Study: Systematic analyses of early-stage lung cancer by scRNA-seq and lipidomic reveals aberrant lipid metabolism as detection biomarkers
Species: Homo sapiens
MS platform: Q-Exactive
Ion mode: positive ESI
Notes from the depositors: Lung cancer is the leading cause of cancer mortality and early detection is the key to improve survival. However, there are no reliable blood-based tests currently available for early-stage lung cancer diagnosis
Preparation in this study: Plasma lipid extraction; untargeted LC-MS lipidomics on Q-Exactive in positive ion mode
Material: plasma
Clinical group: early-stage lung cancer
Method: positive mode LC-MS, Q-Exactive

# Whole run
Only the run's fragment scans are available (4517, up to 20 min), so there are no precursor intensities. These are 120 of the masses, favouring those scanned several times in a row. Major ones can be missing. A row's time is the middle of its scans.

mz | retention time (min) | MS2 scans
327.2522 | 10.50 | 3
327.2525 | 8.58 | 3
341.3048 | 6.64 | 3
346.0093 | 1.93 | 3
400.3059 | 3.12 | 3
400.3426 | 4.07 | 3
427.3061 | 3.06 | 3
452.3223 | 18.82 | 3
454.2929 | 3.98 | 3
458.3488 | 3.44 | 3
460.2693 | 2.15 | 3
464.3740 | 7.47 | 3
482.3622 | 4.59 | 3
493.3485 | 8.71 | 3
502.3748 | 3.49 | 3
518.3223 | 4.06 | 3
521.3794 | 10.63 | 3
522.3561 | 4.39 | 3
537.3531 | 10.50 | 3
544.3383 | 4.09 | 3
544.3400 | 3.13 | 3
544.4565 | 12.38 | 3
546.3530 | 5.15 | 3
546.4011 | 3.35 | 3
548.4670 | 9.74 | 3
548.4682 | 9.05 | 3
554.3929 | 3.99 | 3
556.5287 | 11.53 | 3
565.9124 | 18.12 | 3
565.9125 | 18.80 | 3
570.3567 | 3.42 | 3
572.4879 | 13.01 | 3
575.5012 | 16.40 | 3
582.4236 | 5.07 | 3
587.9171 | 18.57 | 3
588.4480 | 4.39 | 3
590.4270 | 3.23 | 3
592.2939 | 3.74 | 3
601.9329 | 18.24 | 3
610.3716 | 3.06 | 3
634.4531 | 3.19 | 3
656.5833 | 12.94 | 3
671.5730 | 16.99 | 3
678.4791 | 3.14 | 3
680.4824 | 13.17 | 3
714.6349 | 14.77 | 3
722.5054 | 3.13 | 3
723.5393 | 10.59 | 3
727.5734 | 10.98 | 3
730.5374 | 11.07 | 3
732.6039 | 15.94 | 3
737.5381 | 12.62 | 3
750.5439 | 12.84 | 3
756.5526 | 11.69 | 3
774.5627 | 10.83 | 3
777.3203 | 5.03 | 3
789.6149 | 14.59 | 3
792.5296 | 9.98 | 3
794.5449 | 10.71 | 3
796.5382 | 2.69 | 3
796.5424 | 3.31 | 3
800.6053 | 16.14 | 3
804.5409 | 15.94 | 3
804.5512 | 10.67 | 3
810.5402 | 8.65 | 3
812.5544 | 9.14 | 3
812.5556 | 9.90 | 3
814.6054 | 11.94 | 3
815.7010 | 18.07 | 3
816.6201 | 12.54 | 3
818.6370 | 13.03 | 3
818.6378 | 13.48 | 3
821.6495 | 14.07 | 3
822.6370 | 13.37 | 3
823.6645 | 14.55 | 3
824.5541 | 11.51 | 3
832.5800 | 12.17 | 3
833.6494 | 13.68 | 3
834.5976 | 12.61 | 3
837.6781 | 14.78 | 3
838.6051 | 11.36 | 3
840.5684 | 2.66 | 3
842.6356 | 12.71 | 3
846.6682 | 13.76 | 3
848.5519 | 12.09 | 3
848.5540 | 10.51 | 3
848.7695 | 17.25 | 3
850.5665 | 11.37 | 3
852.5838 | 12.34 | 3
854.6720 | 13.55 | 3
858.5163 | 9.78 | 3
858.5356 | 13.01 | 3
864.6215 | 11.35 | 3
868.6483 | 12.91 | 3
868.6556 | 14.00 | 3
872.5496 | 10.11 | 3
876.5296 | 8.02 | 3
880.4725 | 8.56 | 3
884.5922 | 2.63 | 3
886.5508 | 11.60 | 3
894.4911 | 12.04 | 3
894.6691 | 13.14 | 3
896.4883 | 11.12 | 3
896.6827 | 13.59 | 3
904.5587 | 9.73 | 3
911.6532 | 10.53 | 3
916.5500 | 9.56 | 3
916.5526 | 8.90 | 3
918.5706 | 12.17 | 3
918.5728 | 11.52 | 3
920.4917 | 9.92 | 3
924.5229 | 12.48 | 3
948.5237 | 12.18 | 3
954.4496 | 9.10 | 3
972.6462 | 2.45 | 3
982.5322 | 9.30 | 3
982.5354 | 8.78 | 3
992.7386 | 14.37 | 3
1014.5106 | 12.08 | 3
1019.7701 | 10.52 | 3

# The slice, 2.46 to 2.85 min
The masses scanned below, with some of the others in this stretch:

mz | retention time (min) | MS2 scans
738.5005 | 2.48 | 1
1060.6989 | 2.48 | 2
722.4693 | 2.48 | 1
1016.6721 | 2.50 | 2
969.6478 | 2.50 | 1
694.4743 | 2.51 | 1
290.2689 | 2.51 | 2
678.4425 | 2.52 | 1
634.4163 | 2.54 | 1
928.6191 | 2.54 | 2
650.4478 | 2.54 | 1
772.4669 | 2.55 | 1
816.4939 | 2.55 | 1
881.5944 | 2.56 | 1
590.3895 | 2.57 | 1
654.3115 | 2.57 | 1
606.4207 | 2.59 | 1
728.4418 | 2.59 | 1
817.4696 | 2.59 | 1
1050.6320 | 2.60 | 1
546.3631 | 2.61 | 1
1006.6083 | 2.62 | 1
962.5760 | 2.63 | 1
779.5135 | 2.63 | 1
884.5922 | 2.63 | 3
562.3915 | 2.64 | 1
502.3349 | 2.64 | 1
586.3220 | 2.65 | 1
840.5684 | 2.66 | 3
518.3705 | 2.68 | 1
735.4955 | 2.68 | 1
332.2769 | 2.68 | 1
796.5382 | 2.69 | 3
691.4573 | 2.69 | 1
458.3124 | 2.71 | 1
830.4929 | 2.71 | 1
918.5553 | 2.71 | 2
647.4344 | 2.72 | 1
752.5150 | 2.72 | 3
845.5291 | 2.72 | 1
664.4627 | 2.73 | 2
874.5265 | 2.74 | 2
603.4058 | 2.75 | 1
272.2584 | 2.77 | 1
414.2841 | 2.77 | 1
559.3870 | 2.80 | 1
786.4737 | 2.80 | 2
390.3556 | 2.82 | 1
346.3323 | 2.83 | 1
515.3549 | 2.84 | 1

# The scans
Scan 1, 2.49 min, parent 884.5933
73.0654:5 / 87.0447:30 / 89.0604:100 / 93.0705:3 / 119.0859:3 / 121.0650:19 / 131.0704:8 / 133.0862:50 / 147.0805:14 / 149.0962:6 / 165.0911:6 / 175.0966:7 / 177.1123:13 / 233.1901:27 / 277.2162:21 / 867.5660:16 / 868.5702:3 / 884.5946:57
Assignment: Mass differences fit NH3 to 867.5660. Tentatively CC(C)(C)CC(C)(C)c1ccc(OCCOCCOCCOCCOCCOCCOCCOCCOCCOCCOCCOCCOCCOCCOCCO)cc1 (C44H82O16, [M+NH4]+).
Structure candidates for C44H82O16 [M+NH4]+, most likely first: CC(C)(C)CC(C)(C)c1ccc(OCCOCCOCCOCCOCCOCCOCCOCCOCCOCCOCCOCCOCCOCCOCCO)cc1 56% | other 44%

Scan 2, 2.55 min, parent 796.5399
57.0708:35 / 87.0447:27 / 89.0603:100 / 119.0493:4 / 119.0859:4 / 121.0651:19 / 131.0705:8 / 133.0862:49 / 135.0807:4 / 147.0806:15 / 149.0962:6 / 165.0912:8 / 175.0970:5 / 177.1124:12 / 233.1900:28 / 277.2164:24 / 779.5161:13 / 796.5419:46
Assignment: Likely formula C40H74O14 ([M+NH4]+, ion C40H78NO14+). Likely class: Benzene and substituted derivatives.
Structure candidates for C40H74O14 [M+NH4]+, most likely first: Triton X-100.13, CC(C)(C)CC(C)(C)c1ccc(OCCOCCOCCOCCOCCOCCOCCOCCOCCOCCOCCOCCOCCO)cc1 48% | CCCCCCCCc1ccc(OCCOCCOCCOCCOCCOCCOCCOCCOCCOCCOCCOCCOCCO)cc1 15% | other 37%

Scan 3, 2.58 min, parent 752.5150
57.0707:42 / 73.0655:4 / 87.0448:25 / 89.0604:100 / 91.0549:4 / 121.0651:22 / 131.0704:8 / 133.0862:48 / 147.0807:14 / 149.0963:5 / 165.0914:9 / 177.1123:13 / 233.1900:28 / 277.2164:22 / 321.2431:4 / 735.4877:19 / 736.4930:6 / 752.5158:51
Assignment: Mass differences fit NH3 to 735.4877. Fragment formulas: 277.2164 C18H29O2+, 233.1900 C16H25O+, 133.0862 C6H13O3+, 89.0604 C4H9O2+, 87.0448 C4H7O2+, 57.0707 C4H9+. Tentatively CC(C)(C)CC(C)(C)c1ccc(OCCOCCOCCOCCOCCOCCOCCOCCOCCOCCOCCOCCO)cc1 (C38H70O13, [M+NH4]+). Likely class: Benzene and substituted derivatives.
Structure candidates for C38H70O13 [M+NH4]+, most likely first: CC(C)(C)CC(C)(C)c1ccc(OCCOCCOCCOCCOCCOCCOCCOCCOCCOCCOCCOCCO)cc1 57% | CCCCCCCCc1ccc(OCCOCCOCCOCCOCCOCCOCCOCCOCCOCCOCCOCCO)cc1 8% | other 35%

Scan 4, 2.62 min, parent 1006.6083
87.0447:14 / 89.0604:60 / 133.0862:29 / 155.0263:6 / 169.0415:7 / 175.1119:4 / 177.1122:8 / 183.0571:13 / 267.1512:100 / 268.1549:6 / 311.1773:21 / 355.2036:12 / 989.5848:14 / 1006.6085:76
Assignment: Mass differences fit NH3 to 989.5848. Fragments with one fitting formula: 89.0604 C4H9O2+, 87.0447 C4H7O2+. Commonly read as 89.0604 (polyethylene glycol unit), though other structures fit. No formula scored well. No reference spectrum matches.

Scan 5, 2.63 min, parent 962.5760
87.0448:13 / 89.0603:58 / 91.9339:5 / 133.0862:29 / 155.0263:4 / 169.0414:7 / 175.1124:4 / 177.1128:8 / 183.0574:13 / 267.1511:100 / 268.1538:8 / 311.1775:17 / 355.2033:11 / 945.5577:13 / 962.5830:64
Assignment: Mass differences fit NH3 to 945.5577. Fragments with one fitting formula: 89.0603 C4H9O2+, 87.0448 C4H7O2+. Commonly read as 89.0603 (polyethylene glycol unit), though other structures fit. No formula scored well. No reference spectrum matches.

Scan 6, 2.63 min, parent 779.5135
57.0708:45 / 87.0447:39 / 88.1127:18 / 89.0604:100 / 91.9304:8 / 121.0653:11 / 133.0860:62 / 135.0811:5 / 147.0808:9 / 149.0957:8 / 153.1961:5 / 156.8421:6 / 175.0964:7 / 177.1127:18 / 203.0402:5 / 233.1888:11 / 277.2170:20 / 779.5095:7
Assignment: Elutes with scan 2, and the two masses fit one molecule, C40H74O14, as [M+NH4]+ there and [M+H]+ here. Assigned product ions: 133.0860 C6H13O3+, 89.0604 C4H9O2+, 87.0447 C4H7O2+, 57.0708 C4H9+. Tentatively Triton X-100.13, CC(C)(C)CC(C)(C)c1ccc(OCCOCCOCCOCCOCCOCCOCCOCCOCCOCCOCCOCCOCCO)cc1 (C40H74O14, [M+H]+). Likely class: Benzene and substituted derivatives.
Structure candidates for C40H74O14 [M+H]+, most likely first: Triton X-100.13, CC(C)(C)CC(C)(C)c1ccc(OCCOCCOCCOCCOCCOCCOCCOCCOCCOCCOCCOCCOCCO)cc1 53% | CCCCCCCCc1ccc(OCCOCCOCCOCCOCCOCCOCCOCCOCCOCCOCCOCCOCCO)cc1 5% | other 42%

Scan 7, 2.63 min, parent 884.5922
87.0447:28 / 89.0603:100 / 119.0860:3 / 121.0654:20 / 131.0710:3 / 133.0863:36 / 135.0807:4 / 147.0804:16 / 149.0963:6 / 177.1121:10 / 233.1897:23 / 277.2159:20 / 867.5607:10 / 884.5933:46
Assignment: Tentatively CC(C)(C)CC(C)(C)c1ccc(OCCOCCOCCOCCOCCOCCOCCOCCOCCOCCOCCOCCOCCOCCOCCO)cc1 (C44H82O16, [M+NH4]+).
Structure candidates for C44H82O16 [M+NH4]+, most likely first: CC(C)(C)CC(C)(C)c1ccc(OCCOCCOCCOCCOCCOCCOCCOCCOCCOCCOCCOCCOCCOCCOCCO)cc1 55% | other 45%

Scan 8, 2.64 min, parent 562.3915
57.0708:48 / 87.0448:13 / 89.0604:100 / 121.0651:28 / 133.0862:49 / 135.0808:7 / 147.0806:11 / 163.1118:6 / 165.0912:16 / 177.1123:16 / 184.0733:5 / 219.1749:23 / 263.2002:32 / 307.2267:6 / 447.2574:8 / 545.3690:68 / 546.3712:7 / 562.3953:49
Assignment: Peaks explained: 545.3690 C29H53O9+, 89.0604 C4H9O2+. Likely formula C29H52O9 ([M+NH4]+, ion C29H56NO9+). Likely class: Benzene and substituted derivatives.

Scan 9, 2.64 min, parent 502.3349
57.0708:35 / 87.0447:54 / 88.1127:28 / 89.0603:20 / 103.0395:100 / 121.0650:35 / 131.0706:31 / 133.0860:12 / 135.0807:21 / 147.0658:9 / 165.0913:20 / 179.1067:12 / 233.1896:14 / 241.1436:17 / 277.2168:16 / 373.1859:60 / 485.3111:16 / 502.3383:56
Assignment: Composition C26H48NO8+; not identified further.

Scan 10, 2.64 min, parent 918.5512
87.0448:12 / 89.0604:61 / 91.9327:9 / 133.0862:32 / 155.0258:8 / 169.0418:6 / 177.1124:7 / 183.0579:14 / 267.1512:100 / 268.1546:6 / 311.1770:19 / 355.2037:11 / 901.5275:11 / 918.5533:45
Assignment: Mass differences fit NH3 to 901.5275. Fragments with one fitting formula: 89.0604 C4H9O2+, 87.0448 C4H7O2+. Commonly read as 89.0604 (polyethylene glycol unit), though other structures fit. No formula scored well. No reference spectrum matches.

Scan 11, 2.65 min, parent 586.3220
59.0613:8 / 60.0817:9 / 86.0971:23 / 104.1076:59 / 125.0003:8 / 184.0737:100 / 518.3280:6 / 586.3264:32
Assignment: Fragments with one fitting formula: 104.1076 C5H14NO+, 86.0971 C5H12N+, 60.0817 C3H10N+, 59.0613 C2H7N2+. Commonly read as 104.1076 (choline), though other structures fit. Formula candidates: C30H44N5O7+ 0.09. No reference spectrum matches.

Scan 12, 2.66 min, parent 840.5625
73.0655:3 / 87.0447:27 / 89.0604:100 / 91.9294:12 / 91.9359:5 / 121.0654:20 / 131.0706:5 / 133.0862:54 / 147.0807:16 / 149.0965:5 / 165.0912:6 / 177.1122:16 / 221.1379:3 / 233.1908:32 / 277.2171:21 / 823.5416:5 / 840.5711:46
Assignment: Fragment formulas: 233.1908 C16H25O+, 133.0862 C6H13O3+, 89.0604 C4H9O2+, 87.0447 C4H7O2+. Likely formula C42H78O15 ([M+NH4]+, ion C42H82NO15+).

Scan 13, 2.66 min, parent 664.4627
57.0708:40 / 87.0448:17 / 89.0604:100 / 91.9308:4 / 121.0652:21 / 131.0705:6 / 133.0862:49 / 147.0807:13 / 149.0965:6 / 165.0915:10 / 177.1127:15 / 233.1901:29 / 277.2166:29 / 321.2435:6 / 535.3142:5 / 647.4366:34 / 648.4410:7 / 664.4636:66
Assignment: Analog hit: Nonoxynol-9 | CCCCCCCCCc1ccc(OCCOCCOCCOCCOCCOCCOCCOCCOCCO)cc1 | [M+NH4]+ | delta +30.0106 | +CH2O. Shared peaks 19, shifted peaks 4. Likely C34H62O11, observed as [M+NH4]+. Treat the relationship as a lead only.

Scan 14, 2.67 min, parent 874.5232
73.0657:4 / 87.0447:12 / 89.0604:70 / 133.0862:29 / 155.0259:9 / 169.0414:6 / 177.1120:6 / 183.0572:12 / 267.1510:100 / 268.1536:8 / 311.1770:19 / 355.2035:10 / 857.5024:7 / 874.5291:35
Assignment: Fragments with one fitting formula: 89.0604 C4H9O2+, 87.0447 C4H7O2+. Commonly read as 89.0604 (polyethylene glycol unit), though other structures fit. No formula scored well. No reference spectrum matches.

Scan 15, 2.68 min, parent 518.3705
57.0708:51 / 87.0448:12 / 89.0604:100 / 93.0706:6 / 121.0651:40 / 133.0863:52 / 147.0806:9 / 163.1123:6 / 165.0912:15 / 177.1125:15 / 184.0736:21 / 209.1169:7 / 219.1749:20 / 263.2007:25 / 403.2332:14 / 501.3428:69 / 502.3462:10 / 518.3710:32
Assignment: Likely formula C27H48O8 ([M+NH4]+, ion C27H52NO8+). Likely class: Benzene and substituted derivatives.

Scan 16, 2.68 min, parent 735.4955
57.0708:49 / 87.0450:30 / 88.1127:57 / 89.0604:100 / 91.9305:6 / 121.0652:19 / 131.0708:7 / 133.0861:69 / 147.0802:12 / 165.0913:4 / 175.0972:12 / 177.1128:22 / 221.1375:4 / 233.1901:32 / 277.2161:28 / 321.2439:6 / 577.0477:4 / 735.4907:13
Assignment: Fragment formulas: 133.0861 C6H13O3+, 89.0604 C4H9O2+, 57.0708 C4H9+. Tentatively CC(C)(C)CC(C)(C)c1ccc(OCCOCCOCCOCCOCCOCCOCCOCCOCCOCCOCCOCCO)cc1 (C38H70O13, [M+H]+). Likely class: Benzene and substituted derivatives.
Structure candidates for C38H70O13 [M+H]+, most likely first: CC(C)(C)CC(C)(C)c1ccc(OCCOCCOCCOCCOCCOCCOCCOCCOCCOCCOCCOCCO)cc1 52% | CCCCCCCCc1ccc(OCCOCCOCCOCCOCCOCCOCCOCCOCCOCCOCCOCCO)cc1 6% | other 42%

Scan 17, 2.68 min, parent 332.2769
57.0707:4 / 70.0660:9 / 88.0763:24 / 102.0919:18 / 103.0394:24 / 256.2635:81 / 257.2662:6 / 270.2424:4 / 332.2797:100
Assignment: Tentative composition C18H38NO4+.

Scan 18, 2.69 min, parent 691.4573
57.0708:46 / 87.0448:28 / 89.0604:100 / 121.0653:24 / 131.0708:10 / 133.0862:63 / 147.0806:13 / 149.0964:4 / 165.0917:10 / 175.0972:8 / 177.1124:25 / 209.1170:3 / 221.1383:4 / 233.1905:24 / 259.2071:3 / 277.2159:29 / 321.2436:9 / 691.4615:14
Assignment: Tentatively Octoxynol-11, CC(C)(C)CC(C)(C)c1ccc(OCCOCCOCCOCCOCCOCCOCCOCCOCCOCCOCCO)cc1 (C36H66O12, [M+H]+). Likely class: Benzene and substituted derivatives.
Structure candidates for C36H66O12 [M+H]+, most likely first: Octoxynol-11, CC(C)(C)CC(C)(C)c1ccc(OCCOCCOCCOCCOCCOCCOCCOCCOCCOCCOCCO)cc1 53% | CCCCCCCCc1ccc(OCCOCCOCCOCCOCCOCCOCCOCCOCCOCCOCCO)cc1 5% | other 42%

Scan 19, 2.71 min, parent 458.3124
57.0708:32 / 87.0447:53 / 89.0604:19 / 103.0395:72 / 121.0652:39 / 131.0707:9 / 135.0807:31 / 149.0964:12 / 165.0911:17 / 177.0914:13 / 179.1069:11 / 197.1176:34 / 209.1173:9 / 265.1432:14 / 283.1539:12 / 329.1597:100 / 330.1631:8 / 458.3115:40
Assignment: Likely formula C24H40O7 ([M+NH4]+, ion C24H44NO7+).
Structure candidates for C24H40O7 [M+NH4]+, most likely first: CC(C)(C)CC(C)(C)c1ccc(OCCOCCOCCOCCOCC(=O)O)cc1 (in silico) 12% | CCCCCC(C)(C)c1ccc(OCCOCCOCCOCCOCC(=O)O)cc1 10% | other 78%

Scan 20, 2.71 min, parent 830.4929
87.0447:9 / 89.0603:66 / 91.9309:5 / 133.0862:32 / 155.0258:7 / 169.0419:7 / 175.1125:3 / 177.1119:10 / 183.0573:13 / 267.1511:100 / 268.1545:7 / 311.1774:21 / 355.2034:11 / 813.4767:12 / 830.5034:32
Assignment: Fragments with one fitting formula: 89.0603 C4H9O2+, 87.0447 C4H7O2+. Commonly read as 89.0603 (polyethylene glycol unit), though other structures fit. No formula scored well. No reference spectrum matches.

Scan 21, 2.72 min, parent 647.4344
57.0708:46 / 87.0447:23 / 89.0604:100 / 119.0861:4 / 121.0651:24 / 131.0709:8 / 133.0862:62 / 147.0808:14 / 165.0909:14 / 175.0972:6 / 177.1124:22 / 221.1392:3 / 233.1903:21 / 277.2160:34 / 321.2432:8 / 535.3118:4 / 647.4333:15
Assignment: Assigned ions: 277.2160 C18H29O2+, 133.0862 C6H13O3+, 89.0604 C4H9O2+, 57.0708 C4H9+. Likely formula C34H62O11 ([M+H]+, ion C34H63O11+). Likely class: Benzene and substituted derivatives.
Structure candidates for C34H62O11 [M+H]+, most likely first: Oxtoxynol-10, CC(C)(C)CC(C)(C)c1ccc(OCCOCCOCCOCCOCCOCCOCCOCCOCCOCCO)cc1 46% | other 54%

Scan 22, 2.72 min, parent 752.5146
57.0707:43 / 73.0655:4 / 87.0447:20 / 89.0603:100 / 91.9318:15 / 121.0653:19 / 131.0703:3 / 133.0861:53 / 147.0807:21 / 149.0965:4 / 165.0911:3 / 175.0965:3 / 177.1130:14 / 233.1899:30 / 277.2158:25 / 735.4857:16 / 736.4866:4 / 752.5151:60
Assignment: Tentatively CC(C)(C)CC(C)(C)c1ccc(OCCOCCOCCOCCOCCOCCOCCOCCOCCOCCOCCOCCO)cc1 (C38H70O13, [M+NH4]+).
Structure candidates for C38H70O13 [M+NH4]+, most likely first: CC(C)(C)CC(C)(C)c1ccc(OCCOCCOCCOCCOCCOCCOCCOCCOCCOCCOCCOCCO)cc1 57% | CCCCCCCCc1ccc(OCCOCCOCCOCCOCCOCCOCCOCCOCCOCCOCCOCCO)cc1 8% | other 35%

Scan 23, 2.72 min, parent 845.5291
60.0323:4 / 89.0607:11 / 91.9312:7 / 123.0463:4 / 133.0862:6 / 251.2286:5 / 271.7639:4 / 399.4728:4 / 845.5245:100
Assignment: Appears at about the same time as scan 12, and together they fit one molecule, C42H78O15, as [M+NH4]+ there and [M+Na]+ here. So this ion is probably C42H78NaO15+.

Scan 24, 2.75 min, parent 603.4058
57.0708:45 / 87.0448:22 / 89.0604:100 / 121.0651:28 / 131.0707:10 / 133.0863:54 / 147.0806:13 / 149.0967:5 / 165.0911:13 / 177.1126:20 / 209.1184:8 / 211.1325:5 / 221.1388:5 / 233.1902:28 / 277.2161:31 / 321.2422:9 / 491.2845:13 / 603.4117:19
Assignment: Tentatively Igepal CA, CC(C)(C)CC(C)(C)c1ccc(OCCOCCOCCOCCOCCOCCOCCOCCOCCO)cc1 (C32H58O10, [M+H]+). Likely class: Benzene and substituted derivatives.
Structure candidates for C32H58O10 [M+H]+, most likely first: Igepal CA, CC(C)(C)CC(C)(C)c1ccc(OCCOCCOCCOCCOCCOCCOCCOCCOCCO)cc1 58% | other 42%

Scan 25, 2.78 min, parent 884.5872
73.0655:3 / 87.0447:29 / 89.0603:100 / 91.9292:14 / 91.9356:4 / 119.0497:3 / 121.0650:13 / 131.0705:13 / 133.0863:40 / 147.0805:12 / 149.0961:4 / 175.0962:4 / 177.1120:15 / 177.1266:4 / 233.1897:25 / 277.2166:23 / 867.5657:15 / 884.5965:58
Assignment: Mass differences fit NH3 to 867.5657. Assigned ions: 133.0863 C6H13O3+, 89.0603 C4H9O2+. Tentatively CC(C)(C)CC(C)(C)c1ccc(OCCOCCOCCOCCOCCOCCOCCOCCOCCOCCOCCOCCOCCOCCOCCO)cc1 (C44H82O16, [M+NH4]+).
Structure candidates for C44H82O16 [M+NH4]+, most likely first: CC(C)(C)CC(C)(C)c1ccc(OCCOCCOCCOCCOCCOCCOCCOCCOCCOCCOCCOCCOCCOCCOCCO)cc1 55% | other 45%

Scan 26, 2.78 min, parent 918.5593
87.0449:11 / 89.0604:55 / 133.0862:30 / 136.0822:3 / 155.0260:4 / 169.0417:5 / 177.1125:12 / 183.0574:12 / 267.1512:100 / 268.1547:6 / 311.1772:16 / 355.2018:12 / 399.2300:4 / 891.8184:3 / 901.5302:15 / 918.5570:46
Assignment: Fragments with one fitting formula: 89.0604 C4H9O2+, 87.0449 C4H7O2+. Commonly read as 89.0604 (polyethylene glycol unit), though other structures fit. No formula scored well. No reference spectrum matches.

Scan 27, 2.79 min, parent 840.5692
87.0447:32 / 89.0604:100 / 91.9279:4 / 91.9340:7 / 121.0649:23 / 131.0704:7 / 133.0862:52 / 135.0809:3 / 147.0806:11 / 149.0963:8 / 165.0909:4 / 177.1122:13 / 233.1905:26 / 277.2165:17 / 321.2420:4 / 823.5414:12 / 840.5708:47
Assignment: Mass differences fit NH3 to 823.5414. Likely formula C42H78O15 ([M+NH4]+, ion C42H82NO15+).

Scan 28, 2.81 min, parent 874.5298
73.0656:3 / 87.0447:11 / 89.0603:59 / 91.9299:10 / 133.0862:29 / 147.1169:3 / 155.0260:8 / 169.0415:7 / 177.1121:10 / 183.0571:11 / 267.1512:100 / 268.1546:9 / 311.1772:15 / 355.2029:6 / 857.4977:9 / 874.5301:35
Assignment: Fragments with one fitting formula: 89.0603 C4H9O2+, 87.0447 C4H7O2+. Commonly read as 89.0603 (polyethylene glycol unit), though other structures fit. No formula scored well. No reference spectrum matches.

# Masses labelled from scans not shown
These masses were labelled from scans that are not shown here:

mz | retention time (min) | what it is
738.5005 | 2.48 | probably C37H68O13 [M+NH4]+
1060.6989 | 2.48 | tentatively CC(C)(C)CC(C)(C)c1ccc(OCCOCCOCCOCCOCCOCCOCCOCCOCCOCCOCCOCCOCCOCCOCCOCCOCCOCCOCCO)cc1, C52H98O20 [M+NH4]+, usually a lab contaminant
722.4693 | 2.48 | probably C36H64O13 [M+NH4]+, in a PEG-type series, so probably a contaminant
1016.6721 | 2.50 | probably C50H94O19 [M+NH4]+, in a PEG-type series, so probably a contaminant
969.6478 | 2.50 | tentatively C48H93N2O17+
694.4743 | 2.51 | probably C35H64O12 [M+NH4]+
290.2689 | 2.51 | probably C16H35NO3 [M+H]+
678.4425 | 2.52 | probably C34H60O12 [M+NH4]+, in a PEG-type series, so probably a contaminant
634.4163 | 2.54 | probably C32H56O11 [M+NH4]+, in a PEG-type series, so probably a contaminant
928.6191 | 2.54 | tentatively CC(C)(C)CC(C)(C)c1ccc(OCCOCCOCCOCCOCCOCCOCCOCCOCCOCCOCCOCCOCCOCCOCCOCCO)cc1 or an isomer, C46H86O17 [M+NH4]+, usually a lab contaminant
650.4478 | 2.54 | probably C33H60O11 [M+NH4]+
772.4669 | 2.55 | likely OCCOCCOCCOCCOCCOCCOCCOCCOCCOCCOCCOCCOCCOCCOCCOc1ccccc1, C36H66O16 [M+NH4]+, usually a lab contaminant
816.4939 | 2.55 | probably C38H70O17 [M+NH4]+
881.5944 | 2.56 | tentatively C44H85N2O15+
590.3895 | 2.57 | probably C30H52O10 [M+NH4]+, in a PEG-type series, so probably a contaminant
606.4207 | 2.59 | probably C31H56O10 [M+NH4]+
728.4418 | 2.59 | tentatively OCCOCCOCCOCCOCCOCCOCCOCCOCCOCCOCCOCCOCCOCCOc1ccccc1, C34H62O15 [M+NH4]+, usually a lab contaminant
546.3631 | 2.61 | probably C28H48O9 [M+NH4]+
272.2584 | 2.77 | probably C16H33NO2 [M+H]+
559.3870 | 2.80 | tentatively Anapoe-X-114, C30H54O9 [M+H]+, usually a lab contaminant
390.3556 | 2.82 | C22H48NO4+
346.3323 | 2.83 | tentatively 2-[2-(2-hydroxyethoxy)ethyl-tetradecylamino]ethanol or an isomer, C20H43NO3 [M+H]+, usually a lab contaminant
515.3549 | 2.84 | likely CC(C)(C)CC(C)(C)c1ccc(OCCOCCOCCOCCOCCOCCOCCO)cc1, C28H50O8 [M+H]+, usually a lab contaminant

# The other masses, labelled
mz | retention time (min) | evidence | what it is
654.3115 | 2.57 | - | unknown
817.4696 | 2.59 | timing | probably [M+K]+ of the molecule that gives 779.5135 (tentatively Triton X-100.13), usually a lab contaminant
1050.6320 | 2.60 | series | probably a PEG-type polymer or detergent, in a series with steps of C2H4O
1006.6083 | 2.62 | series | probably a PEG-type polymer or detergent, in a series with steps of C2H4O
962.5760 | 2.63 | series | probably a PEG-type polymer or detergent, in a series with steps of C2H4O
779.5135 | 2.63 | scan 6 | tentatively Triton X-100.13, C40H74O14 [M+H]+, usually a lab contaminant
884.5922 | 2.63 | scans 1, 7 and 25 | tentatively CC(C)(C)CC(C)(C)c1ccc(OCCOCCOCCOCCOCCOCCOCCOCCOCCOCCOCCOCCOCCOCCOCCO)cc1, C44H82O16 [M+NH4]+, usually a lab contaminant
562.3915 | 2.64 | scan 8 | probably C29H52O9 [M+NH4]+
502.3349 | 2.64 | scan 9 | C26H48NO8+
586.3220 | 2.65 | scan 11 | unknown
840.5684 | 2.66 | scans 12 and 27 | probably C42H78O15 [M+NH4]+, in a PEG-type series, so probably a contaminant
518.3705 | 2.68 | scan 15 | probably C27H48O8 [M+NH4]+
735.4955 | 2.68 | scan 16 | tentatively CC(C)(C)CC(C)(C)c1ccc(OCCOCCOCCOCCOCCOCCOCCOCCOCCOCCOCCOCCO)cc1, C38H70O13 [M+H]+, usually a lab contaminant
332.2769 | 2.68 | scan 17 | tentatively C18H38NO4+
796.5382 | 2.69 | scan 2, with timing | probably [M+NH4]+ of the molecule that gives 779.5135 (tentatively Triton X-100.13), usually a lab contaminant
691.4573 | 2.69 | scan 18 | tentatively Octoxynol-11, C36H66O12 [M+H]+, usually a lab contaminant
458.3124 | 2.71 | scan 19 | probably C24H40O7 [M+NH4]+
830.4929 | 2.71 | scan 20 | unknown
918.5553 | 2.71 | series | probably a PEG-type polymer or detergent, in a series with steps of C2H4O
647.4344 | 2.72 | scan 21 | probably C34H62O11 [M+H]+
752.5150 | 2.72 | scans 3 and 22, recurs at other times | tentatively CC(C)(C)CC(C)(C)c1ccc(OCCOCCOCCOCCOCCOCCOCCOCCOCCOCCOCCOCCO)cc1, C38H70O13 [M+NH4]+, usually a lab contaminant (perhaps background, or a peak's tail)
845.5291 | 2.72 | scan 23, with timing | probably [M+Na]+ of the molecule that gives 840.5684 (C42H78O15), in a PEG-type series, so probably a contaminant
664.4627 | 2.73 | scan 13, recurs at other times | probably C34H62O11 [M+NH4]+ (perhaps background, or a peak's tail)
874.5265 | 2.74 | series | probably a PEG-type polymer or detergent, in a series with steps of C2H4O
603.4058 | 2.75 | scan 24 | tentatively Igepal CA, C32H58O10 [M+H]+, usually a lab contaminant
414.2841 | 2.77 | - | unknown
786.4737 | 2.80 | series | probably a PEG-type polymer or detergent, in a series with steps of C2H4O

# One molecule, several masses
- At 2.63 min, 3 masses probably come from one molecule, tentatively Triton X-100.13 (C40H74O14), usually a lab contaminant: 779.5135 [M+H]+, 796.5382 [M+NH4]+ and 817.4696 [M+K]+.
- At 2.66 min, 2 masses probably come from one molecule, C42H78O15, in a PEG-type series, so probably a contaminant: 840.5684 [M+NH4]+ and 845.5291 [M+Na]+.